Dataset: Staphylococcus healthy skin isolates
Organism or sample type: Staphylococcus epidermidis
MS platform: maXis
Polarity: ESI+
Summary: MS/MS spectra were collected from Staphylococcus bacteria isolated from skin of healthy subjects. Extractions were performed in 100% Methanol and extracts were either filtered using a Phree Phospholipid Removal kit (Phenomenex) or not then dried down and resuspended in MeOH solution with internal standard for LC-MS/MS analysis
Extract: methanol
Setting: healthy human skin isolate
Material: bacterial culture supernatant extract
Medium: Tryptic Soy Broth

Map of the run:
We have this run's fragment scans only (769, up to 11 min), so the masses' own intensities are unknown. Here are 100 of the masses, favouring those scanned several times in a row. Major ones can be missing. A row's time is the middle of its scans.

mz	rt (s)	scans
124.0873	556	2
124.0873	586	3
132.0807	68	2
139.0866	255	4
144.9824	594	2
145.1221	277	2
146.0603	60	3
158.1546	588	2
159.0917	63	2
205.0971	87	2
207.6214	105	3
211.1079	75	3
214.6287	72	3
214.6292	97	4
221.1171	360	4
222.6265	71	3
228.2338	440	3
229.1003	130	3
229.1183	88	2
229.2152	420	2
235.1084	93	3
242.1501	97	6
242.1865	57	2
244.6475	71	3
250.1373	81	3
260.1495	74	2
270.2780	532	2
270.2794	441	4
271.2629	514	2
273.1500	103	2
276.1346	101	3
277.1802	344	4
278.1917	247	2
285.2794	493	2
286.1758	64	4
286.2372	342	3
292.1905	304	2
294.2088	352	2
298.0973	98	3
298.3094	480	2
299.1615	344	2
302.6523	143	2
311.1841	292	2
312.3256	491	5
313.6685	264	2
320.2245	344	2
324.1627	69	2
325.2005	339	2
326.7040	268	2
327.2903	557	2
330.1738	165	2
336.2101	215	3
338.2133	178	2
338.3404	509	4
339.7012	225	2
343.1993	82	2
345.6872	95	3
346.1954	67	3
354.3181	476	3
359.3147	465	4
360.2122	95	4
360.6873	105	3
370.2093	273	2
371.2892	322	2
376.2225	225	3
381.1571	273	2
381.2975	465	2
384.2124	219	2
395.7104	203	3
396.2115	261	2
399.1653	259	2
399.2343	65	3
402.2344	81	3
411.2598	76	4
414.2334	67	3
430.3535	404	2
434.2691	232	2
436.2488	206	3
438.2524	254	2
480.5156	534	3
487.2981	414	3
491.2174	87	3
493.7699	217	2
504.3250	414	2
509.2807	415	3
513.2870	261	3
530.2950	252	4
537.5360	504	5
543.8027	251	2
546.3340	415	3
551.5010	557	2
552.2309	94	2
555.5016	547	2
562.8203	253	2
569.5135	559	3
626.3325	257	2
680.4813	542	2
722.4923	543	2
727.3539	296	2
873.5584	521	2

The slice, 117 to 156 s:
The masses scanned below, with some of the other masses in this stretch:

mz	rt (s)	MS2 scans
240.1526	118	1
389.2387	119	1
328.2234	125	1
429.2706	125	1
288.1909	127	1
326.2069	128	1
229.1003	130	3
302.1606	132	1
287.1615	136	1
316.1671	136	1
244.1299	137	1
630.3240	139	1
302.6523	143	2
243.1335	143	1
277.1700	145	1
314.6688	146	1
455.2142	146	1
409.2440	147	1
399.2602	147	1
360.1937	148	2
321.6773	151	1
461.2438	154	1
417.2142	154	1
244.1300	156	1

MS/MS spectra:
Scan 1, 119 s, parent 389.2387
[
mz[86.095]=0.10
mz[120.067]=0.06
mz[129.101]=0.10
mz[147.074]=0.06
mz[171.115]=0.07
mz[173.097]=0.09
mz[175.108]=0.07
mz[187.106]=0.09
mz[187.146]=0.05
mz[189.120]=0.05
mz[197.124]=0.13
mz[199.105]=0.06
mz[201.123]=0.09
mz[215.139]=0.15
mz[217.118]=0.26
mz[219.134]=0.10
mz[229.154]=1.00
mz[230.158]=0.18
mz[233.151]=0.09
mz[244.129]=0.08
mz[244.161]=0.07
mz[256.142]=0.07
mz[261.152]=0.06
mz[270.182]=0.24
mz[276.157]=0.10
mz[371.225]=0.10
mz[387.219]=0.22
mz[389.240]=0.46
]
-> C17H33N4O6+; most likely C17H32N4O6 as [M+H]+. No structure assigned.
Annotated peaks: 389.240 = C17H33N4O6+ precursor; 371.225 = C17H31N4O5+ (loss of H2O); 270.182 = C13H24N3O3+ (loss of C4H9NO3); 244.129 = C10H18N3O4+ (loss of C7H15NO2); 229.154 = C11H21N2O3+ (loss of C6H12N2O3); 219.134 = C9H19N2O4+ (loss of C8H14N2O2); 217.118 = C9H17N2O4+ (loss of C8H16N2O2); 215.139 = C10H19N2O3+ (loss of C7H14N2O3); 201.123 = C9H17N2O3+ (loss of C8H16N2O3); 197.124 = C5H17N4O4+ (loss of C12H16O2); 187.106 = C8H15N2O3+; 175.108 = C7H15N2O3+; 173.097 = C12H13O+; 171.115 = C13H15+; 129.101 = C6H13N2O+; 120.067 = C4H10NO3+; 86.095 = C5H12N+

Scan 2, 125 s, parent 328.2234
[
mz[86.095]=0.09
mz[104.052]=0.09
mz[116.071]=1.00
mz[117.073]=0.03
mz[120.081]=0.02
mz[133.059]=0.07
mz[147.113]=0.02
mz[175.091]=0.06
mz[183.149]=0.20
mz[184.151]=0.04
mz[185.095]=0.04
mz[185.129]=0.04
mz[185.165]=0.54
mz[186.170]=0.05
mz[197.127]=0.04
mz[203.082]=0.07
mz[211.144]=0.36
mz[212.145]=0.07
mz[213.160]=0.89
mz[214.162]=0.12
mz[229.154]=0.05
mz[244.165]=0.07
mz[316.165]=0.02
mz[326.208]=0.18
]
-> Tentatively Ile-Val-Pro, CCC(C)C(N)C(=O)NC(C(=O)N1CCCC1C(=O)O)C(C)C or a related isomer (C16H29N3O4, [M+H]+).
Structure candidates for C16H29N3O4 [M+H]+, most likely first: Ile-Val-Pro, CCC(C)C(N)C(=O)NC(C(=O)N1CCCC1C(=O)O)C(C)C (0.07); Val-Leu-Pro, CC(C)CC(NC(=O)C(N)C(C)C)C(=O)N1CCCC1C(=O)O (0.06); Leu-Val-Pro, CC(C)CC(N)C(=O)NC(C(=O)N1CCCC1C(=O)O)C(C)C (0.06); Val-Ile-Pro, CCC(C)C(NC(=O)C(N)C(C)C)C(=O)N1CCCC1C(=O)O (0.06); something else (0.75)
Annotated peaks: 244.165 = C11H22N3O3+ (loss of C5H8O); 229.154 = C11H21N2O3+ (loss of C5H9NO); 213.160 = C11H21N2O2+ (loss of C5H9NO2); 211.144 = C11H19N2O2+ (loss of C5H11NO2); 185.165 = C10H21N2O+ (loss of C6H9NO3); 183.149 = C10H19N2O+ (loss of C6H11NO3); 133.059 = C4H9N2O3+ (loss of C12H21NO); 116.071 = C5H10NO2+; 86.095 = C5H12N+

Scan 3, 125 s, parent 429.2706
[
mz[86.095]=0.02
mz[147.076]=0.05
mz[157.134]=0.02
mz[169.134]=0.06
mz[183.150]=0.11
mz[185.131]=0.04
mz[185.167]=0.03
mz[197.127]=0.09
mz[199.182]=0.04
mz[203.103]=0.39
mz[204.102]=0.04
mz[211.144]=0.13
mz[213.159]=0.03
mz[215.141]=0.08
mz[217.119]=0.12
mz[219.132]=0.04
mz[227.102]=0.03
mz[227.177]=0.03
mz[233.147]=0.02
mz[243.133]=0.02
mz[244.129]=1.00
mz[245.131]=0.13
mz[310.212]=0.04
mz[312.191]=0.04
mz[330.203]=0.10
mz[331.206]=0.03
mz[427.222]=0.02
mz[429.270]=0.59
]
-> Best ion formula, uncertain: C20H37N4O6+.
Annotated peaks: 429.270 = C20H37N4O6+ precursor; 330.203 = C15H28N3O5+ (loss of C5H9NO); 312.191 = C15H26N3O4+ (loss of C5H11NO2); 244.129 = C10H18N3O4+ (loss of C10H19NO2); 217.119 = C9H17N2O4+; 211.144 = C11H19N2O2+; 203.103 = C8H15N2O4+; 199.182 = C11H23N2O+; 197.127 = C10H17N2O2+; 183.150 = C10H19N2O+; 169.134 = C9H17N2O+; 147.076 = C5H11N2O3+

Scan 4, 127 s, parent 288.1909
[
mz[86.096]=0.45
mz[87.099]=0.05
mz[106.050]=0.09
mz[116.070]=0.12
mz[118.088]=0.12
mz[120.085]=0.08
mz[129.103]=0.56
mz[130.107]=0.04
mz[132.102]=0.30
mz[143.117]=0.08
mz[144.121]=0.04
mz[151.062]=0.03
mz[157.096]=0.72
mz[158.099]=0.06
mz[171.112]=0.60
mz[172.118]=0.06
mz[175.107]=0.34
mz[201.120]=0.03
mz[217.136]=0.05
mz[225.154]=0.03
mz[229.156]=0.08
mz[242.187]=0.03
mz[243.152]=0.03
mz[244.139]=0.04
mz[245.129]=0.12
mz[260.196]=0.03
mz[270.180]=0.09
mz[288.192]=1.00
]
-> C13H26N3O4+; most likely C13H25N3O4 as [M+H]+. No structure assigned.
Structure candidates for C13H25N3O4 [M+H]+, most likely first: Gly-Val-Leu, CC(C)CC(NC(=O)C(NC(=O)CN)C(C)C)C(=O)O (0.16); Gly-Leu-Val, CC(C)CC(NC(=O)CN)C(=O)NC(C(=O)O)C(C)C (0.11); Gly-Val-Ile, CCC(C)C(NC(=O)C(NC(=O)CN)C(C)C)C(=O)O (0.09); Gly-Ile-Val, CCC(C)C(NC(=O)CN)C(=O)NC(C(=O)O)C(C)C (0.07); something else (0.57)
Annotated peaks: 288.192 = C13H26N3O4+ precursor; 270.180 = C13H24N3O3+ (loss of H2O); 260.196 = C12H26N3O3+ (loss of CO); 242.187 = C12H24N3O2+ (loss of CH2O2); 229.156 = C11H21N2O3+ (loss of C2H5NO); 217.136 = C13H17N2O+; 175.107 = C7H15N2O3+ (loss of C6H11NO); 171.112 = C8H15N2O2+ (loss of C5H11NO2); 157.096 = C7H13N2O2+ (loss of C6H13NO2); 143.117 = C7H15N2O+ (loss of C6H11NO3); 132.102 = C6H14NO2+ (loss of C7H12N2O2); 129.103 = C6H13N2O+ (loss of C7H13NO3); 118.088 = C5H12NO2+ (loss of C8H14N2O2); 116.070 = C5H10NO2+ (loss of C8H16N2O2); 106.050 = C3H8NO3+ (loss of C10H18N2O); 86.096 = C5H12N+

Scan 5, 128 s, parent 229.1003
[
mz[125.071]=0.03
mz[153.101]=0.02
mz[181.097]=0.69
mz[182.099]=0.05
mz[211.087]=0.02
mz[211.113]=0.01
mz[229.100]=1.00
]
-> Tentatively cyclo(methionylpropyl), CSCCC1NC(=O)C2CCCN2C1=O or a related isomer (C10H16N2O2S, [M+H]+).
Annotated peaks: 229.100 = C10H17N2O2S+ precursor; 181.097 = C9H13N2O2+ (loss of CH4S)

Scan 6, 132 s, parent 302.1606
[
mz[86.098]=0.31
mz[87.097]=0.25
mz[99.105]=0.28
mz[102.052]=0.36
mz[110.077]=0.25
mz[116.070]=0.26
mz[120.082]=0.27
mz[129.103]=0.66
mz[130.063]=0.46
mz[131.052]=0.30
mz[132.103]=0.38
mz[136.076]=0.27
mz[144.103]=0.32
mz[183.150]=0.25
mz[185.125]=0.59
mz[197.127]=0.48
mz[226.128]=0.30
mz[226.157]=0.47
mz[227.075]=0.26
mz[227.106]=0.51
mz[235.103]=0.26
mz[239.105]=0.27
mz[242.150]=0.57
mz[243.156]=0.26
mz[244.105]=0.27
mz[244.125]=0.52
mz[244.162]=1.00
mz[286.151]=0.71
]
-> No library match. No formula scored well. Fragments with one fitting formula: 132.103 C6H14NO2+, 116.070 C5H10NO2+, 86.098 C5H12N+. Possible markers: 86.098 (leucine or isoleucine immonium).

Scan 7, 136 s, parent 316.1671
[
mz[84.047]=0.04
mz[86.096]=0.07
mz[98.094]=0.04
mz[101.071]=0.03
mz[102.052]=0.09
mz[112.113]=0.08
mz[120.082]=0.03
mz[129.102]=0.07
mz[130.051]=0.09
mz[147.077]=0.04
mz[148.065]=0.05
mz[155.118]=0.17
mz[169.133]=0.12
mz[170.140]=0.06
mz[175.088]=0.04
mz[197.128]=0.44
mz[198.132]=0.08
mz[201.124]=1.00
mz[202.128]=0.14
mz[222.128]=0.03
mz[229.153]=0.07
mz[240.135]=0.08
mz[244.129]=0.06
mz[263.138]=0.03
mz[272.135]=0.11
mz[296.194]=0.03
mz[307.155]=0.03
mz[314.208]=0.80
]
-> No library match. No formula scored well. Fragments with one fitting formula: 112.113 C7H14N+, 86.096 C5H12N+.

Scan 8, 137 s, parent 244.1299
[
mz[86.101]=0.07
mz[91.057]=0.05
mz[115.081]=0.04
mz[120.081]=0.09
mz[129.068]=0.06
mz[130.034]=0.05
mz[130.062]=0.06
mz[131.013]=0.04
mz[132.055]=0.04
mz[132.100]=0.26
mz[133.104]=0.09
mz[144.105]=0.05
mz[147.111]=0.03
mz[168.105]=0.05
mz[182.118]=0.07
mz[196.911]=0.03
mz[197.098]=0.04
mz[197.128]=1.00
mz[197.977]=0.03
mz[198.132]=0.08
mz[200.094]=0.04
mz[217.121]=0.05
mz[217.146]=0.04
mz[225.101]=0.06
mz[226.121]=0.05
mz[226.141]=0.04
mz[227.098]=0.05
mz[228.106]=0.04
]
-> Best ion formula, uncertain: C10H18N3O4+.

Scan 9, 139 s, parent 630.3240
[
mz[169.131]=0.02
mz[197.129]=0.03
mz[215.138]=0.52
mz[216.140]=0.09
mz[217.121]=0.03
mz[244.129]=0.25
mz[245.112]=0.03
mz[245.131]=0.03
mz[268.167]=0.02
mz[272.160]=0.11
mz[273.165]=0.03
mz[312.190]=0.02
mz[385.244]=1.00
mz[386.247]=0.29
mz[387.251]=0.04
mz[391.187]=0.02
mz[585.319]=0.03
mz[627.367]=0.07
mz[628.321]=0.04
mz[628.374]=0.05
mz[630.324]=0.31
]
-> C30H44N7O8+; most likely C30H43N7O8 as [M+H]+. No structure assigned.
Annotated peaks: 630.324 = C30H44N7O8+ precursor; 215.138 = C10H19N2O3+

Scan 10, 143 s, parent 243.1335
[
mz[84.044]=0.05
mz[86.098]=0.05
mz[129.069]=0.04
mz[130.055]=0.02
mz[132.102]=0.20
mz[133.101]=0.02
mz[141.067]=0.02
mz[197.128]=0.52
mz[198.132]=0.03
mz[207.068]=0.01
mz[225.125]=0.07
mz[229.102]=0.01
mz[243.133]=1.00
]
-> C11H19N2O4+; most likely C11H18N2O4 as [M+H]+. No structure assigned.
Structure candidates for C11H18N2O4 [M+H]+, most likely first: 3-(5-butan-2-yl-3,6-dioxopiperazin-2-yl)propanoic acid, CCC(C)C1NC(=O)C(CCC(=O)O)NC1=O (0.07); PyroglutamylIsoleucine, CCC(C)C(NC(=O)C1CCC(=O)N1)C(=O)O (0.06); Pyroglutamylleucine, CC(C)CC(NC(=O)C1CCC(=O)N1)C(=O)O (0.05); something else (0.82)
Annotated peaks: 243.133 = C11H19N2O4+ precursor; 225.125 = C11H17N2O3+ (loss of H2O); 197.128 = C10H17N2O2+ (loss of CH2O2); 133.101 = C10H13+ (loss of CH6N2O4); 132.102 = C6H14NO2+ (loss of C5H5NO2); 129.069 = C10H9+; 86.098 = C5H12N+ (loss of C6H7NO4); 84.044 = C4H6NO+ (loss of C7H13NO3)

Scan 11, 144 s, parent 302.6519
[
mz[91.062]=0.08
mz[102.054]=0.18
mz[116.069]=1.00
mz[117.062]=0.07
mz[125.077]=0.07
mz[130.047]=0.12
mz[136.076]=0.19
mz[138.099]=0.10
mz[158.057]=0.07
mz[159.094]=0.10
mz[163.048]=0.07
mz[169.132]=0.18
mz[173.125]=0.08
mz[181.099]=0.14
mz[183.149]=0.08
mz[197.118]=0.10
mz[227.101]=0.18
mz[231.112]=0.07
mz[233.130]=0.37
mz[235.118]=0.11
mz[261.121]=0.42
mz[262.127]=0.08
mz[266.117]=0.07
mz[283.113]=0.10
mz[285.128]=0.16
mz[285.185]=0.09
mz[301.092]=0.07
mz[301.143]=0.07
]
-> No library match. No formula scored well. Fragments with one fitting formula: 102.054 C4H8NO2+.

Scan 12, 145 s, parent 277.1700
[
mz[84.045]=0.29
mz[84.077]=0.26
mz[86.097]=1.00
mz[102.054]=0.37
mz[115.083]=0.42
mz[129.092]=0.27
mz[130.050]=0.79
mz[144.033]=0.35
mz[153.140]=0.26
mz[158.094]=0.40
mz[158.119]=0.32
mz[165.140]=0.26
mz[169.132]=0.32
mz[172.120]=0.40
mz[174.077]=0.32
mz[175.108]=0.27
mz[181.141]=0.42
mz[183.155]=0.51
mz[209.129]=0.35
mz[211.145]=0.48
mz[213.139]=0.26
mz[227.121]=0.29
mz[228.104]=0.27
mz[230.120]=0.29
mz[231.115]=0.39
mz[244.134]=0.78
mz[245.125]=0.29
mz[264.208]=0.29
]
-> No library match. No formula scored well. Fragments with one fitting formula: 165.140 C10H17N2+, 102.054 C4H8NO2+, 86.097 C5H12N+. Possible markers: 86.097 (leucine or isoleucine immonium).

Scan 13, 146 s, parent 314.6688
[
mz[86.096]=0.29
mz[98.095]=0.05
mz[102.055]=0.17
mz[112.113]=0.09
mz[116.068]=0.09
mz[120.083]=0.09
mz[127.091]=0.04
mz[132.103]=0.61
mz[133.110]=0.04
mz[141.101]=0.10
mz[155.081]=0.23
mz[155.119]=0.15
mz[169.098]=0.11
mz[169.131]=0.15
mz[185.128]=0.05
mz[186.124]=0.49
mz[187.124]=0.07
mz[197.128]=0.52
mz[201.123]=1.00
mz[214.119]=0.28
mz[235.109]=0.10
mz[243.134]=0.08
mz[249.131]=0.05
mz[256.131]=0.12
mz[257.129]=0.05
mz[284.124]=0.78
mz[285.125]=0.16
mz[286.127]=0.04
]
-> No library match. No formula scored well. Fragments with one fitting formula: 112.113 C7H14N+, 102.055 C4H8NO2+, 86.096 C5H12N+. Possible markers: 86.096 (leucine or isoleucine immonium).

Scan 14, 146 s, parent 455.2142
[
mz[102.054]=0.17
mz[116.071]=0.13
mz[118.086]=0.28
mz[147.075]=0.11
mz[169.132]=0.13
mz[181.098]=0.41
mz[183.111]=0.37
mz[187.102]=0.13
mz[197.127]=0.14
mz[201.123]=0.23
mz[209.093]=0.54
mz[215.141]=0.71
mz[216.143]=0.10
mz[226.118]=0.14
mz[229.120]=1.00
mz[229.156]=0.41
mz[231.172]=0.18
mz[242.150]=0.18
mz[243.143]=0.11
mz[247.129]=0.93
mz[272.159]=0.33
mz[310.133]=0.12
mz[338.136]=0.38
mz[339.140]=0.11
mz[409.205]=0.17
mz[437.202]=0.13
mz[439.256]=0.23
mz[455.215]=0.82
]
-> Ion formula C20H31N4O8+; adduct and structure open.
Annotated peaks: 455.215 = C20H31N4O8+ precursor; 437.202 = C20H29N4O7+ (loss of H2O); 409.205 = C19H29N4O6+ (loss of CH2O2); 338.136 = C15H20N3O6+ (loss of C5H11NO2); 272.159 = C12H22N3O4+ (loss of C8H9NO4); 247.129 = C10H19N2O5+; 243.143 = C10H19N4O3+; 242.150 = C11H20N3O3+; 226.118 = C10H16N3O3+; 209.093 = C10H13N2O3+; 201.123 = C9H17N2O3+; 197.127 = C10H17N2O2+; 183.111 = C9H15N2O2+; 181.098 = C9H13N2O2+; 169.132 = C9H17N2O+; 147.075 = C5H11N2O3+; 118.086 = C5H12NO2+; 116.071 = C5H10NO2+; 102.054 = C4H8NO2+

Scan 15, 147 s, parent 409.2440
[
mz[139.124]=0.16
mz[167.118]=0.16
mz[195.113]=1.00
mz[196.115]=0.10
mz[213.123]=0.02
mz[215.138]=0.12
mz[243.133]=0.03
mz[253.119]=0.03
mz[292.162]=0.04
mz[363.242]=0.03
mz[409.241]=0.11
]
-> C20H33N4O5+; most likely C20H32N4O5 as [M+H]+. No structure assigned.
Structure candidates for C20H32N4O5 [M+H]+, most likely first: CC(C)C(NC(=O)C1CCCN1C(=O)C1CCCN1C(=O)C1CCCN1)C(=O)O (in silico) (0.07); CC(C)C(NC(=O)C1CCCN1C(=O)C1CCCN1)C(=O)N1CCCC1C(=O)O (in silico) (0.05); something else (0.88)
Annotated peaks: 292.162 = C15H22N3O3+ (loss of C5H11NO2); 215.138 = C10H19N2O3+ (loss of C10H14N2O2); 195.113 = C10H15N2O2+; 167.118 = C9H15N2O+; 139.124 = C8H15N2+

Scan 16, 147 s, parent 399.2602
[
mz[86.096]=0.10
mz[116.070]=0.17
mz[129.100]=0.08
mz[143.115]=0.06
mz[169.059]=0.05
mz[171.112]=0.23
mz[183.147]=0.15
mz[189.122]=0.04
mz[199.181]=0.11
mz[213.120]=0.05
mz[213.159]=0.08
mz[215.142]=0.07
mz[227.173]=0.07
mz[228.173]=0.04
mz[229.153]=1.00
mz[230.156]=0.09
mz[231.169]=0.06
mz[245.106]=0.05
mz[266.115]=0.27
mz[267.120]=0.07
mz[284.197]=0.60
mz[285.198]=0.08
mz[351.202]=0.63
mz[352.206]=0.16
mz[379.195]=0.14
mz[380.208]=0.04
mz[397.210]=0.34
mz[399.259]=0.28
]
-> C19H35N4O5+; most likely C19H34N4O5 as [M+H]+. No structure assigned.
Annotated peaks: 399.259 = C19H35N4O5+ precursor; 351.202 = C17H27N4O4+; 284.197 = C14H26N3O3+ (loss of C5H9NO2); 231.169 = C11H23N2O3+ (loss of C8H12N2O2); 229.153 = C11H21N2O3+ (loss of C8H14N2O2); 227.173 = C12H23N2O2+ (loss of C7H12N2O3); 215.142 = C15H19O+; 213.159 = C11H21N2O2+ (loss of C8H14N2O3); 213.120 = C5H17N4O5+ (loss of C14H18); 199.181 = C11H23N2O+; 189.122 = C8H17N2O3+; 183.147 = C10H19N2O+; 171.112 = C8H15N2O2+; 169.059 = C7H9N2O3+; 116.070 = C5H10NO2+; 86.096 = C5H12N+

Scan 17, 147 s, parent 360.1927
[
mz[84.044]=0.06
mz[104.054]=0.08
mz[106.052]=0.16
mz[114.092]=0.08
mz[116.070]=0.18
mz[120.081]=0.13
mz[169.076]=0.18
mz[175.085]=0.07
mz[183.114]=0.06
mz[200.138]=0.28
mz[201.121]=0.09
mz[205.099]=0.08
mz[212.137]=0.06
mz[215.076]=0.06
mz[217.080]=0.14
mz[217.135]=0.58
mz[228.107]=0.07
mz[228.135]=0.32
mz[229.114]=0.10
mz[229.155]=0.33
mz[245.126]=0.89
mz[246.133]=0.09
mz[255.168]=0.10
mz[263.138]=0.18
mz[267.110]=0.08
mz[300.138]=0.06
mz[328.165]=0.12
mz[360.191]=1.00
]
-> Tentatively Pro-Phe-Pro, O=C(NC(Cc1ccccc1)C(=O)N1CCCC1C(=O)O)C1CCCN1 or a related isomer (C19H25N3O4, [M+H]+). A better scan would help confirm this.
Annotated peaks: 360.191 = C19H26N3O4+ precursor; 328.165 = C18H22N3O3+ (loss of CH4O); 267.110 = C16H15N2O2+; 263.138 = C14H19N2O3+ (loss of C5H7NO); 255.168 = C13H23N2O3+ (loss of C6H3NO); 245.126 = C14H17N2O2+ (loss of C5H9NO2); 229.155 = C11H21N2O3+ (loss of C8H5NO); 217.135 = C13H17N2O+ (loss of C6H9NO3); 212.137 = C10H18N3O2+ (loss of C9H8O2); 201.121 = C9H17N2O3+ (loss of C10H9NO); 200.138 = C9H18N3O2+ (loss of C10H8O2); 183.114 = C9H15N2O2+ (loss of C10H11NO2); 175.085 = C10H11N2O+ (loss of C9H15NO3); 169.076 = C11H9N2+ (loss of C8H17NO4); 120.081 = C8H10N+; 116.070 = C5H10NO2+; 114.092 = C6H12NO+; 84.044 = C4H6NO+

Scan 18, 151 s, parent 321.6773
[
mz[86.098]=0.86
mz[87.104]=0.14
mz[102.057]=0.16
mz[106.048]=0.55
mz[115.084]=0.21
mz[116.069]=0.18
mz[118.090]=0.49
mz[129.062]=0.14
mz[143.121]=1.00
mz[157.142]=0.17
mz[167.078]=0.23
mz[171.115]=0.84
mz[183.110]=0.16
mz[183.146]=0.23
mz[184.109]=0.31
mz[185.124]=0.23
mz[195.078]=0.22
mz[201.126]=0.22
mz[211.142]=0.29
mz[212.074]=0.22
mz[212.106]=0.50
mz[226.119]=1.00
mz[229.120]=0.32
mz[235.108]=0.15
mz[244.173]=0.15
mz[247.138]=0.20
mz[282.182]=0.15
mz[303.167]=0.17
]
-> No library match. No formula scored well. Fragments with one fitting formula: 116.069 C5H10NO2+, 106.048 C3H8NO3+, 102.057 C4H8NO2+, 86.098 C5H12N+. Possible markers: 86.098 (leucine or isoleucine immonium).

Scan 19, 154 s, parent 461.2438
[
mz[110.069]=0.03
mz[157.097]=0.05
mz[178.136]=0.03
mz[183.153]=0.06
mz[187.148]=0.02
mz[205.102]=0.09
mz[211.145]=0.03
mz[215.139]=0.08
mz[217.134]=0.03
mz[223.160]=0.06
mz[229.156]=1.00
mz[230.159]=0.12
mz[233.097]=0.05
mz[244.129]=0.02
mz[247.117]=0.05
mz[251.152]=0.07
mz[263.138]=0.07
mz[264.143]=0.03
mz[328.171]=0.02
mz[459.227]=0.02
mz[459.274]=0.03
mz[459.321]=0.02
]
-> C20H37N4O6S+; most likely C20H36N4O6S as [M+H]+. No structure assigned. Likely class: Carboxylic acids and derivatives.
Structure candidates for C20H36N4O6S [M+H]+, most likely first: CCC(C)C(NC(=O)C1CCCN1C(=O)C(CCSC)NC(=O)C(N)C(C)O)C(=O)O (in silico) (0.13); CSCCC(NC(=O)C(N)C(C)O)C(=O)N1CCCC1C(=O)NC(CC(C)C)C(=O)O (in silico) (0.06); something else (0.81)
Annotated peaks: 263.138 = C14H19N2O3+; 223.160 = C8H23N4OS+; 215.139 = C10H19N2O3+; 157.097 = C7H13N2O2+

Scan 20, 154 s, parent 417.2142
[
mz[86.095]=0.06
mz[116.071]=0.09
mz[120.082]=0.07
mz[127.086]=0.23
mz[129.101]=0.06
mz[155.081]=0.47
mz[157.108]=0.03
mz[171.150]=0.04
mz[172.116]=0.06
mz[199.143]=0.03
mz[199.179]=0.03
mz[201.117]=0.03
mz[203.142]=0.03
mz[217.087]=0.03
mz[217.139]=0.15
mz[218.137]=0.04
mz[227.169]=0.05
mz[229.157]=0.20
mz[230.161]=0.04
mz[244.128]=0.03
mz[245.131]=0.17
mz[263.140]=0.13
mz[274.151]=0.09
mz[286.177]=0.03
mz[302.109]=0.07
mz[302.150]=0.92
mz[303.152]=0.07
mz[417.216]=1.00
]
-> C21H29N4O5+; most likely C21H28N4O5 as [M+H]+. No structure assigned.
Structure candidates for C21H28N4O5 [M+H]+, most likely first: NCC(=O)N1CCCC1C(=O)NC(Cc1ccccc1)C(=O)N1CCCC1C(=O)O (in silico) (0.12); something else (0.88)
Annotated peaks: 417.216 = C21H29N4O5+ precursor; 302.150 = C16H20N3O3+ (loss of C5H9NO2); 229.157 = C16H21O+ (loss of C5H8N4O4); 155.081 = C7H11N2O2+; 129.101 = C6H13N2O+; 127.086 = C6H11N2O+; 120.082 = C8H10N+; 116.071 = C5H10NO2+; 86.095 = C5H12N+

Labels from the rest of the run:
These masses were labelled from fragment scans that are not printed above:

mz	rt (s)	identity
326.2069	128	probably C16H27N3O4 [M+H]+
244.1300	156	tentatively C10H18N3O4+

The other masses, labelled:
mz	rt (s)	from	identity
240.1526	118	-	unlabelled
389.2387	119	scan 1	probably C17H32N4O6 [M+H]+
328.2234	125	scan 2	tentatively Ile-Val-Pro or an isomer, C16H29N3O4 [M+H]+
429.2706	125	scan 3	tentatively C20H37N4O6+
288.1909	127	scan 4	probably C13H25N3O4 [M+H]+
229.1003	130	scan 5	tentatively cyclo(methionylpropyl) or an isomer, C10H16N2O2S [M+H]+
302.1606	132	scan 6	unlabelled
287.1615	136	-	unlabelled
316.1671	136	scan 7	unlabelled
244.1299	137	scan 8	tentatively C10H18N3O4+
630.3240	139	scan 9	probably C30H43N7O8 [M+H]+
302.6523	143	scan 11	unlabelled
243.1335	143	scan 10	probably C11H18N2O4 [M+H]+
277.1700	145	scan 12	unlabelled
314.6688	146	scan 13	unlabelled
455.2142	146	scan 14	C20H31N4O8+
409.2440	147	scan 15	probably C20H32N4O5 [M+H]+
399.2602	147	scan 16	probably C19H34N4O5 [M+H]+
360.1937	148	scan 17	tentatively Pro-Phe-Pro or an isomer, C19H25N3O4 [M+H]+
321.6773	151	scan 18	unlabelled
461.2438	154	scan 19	probably C20H36N4O6S [M+H]+
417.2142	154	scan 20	probably C21H28N4O5 [M+H]+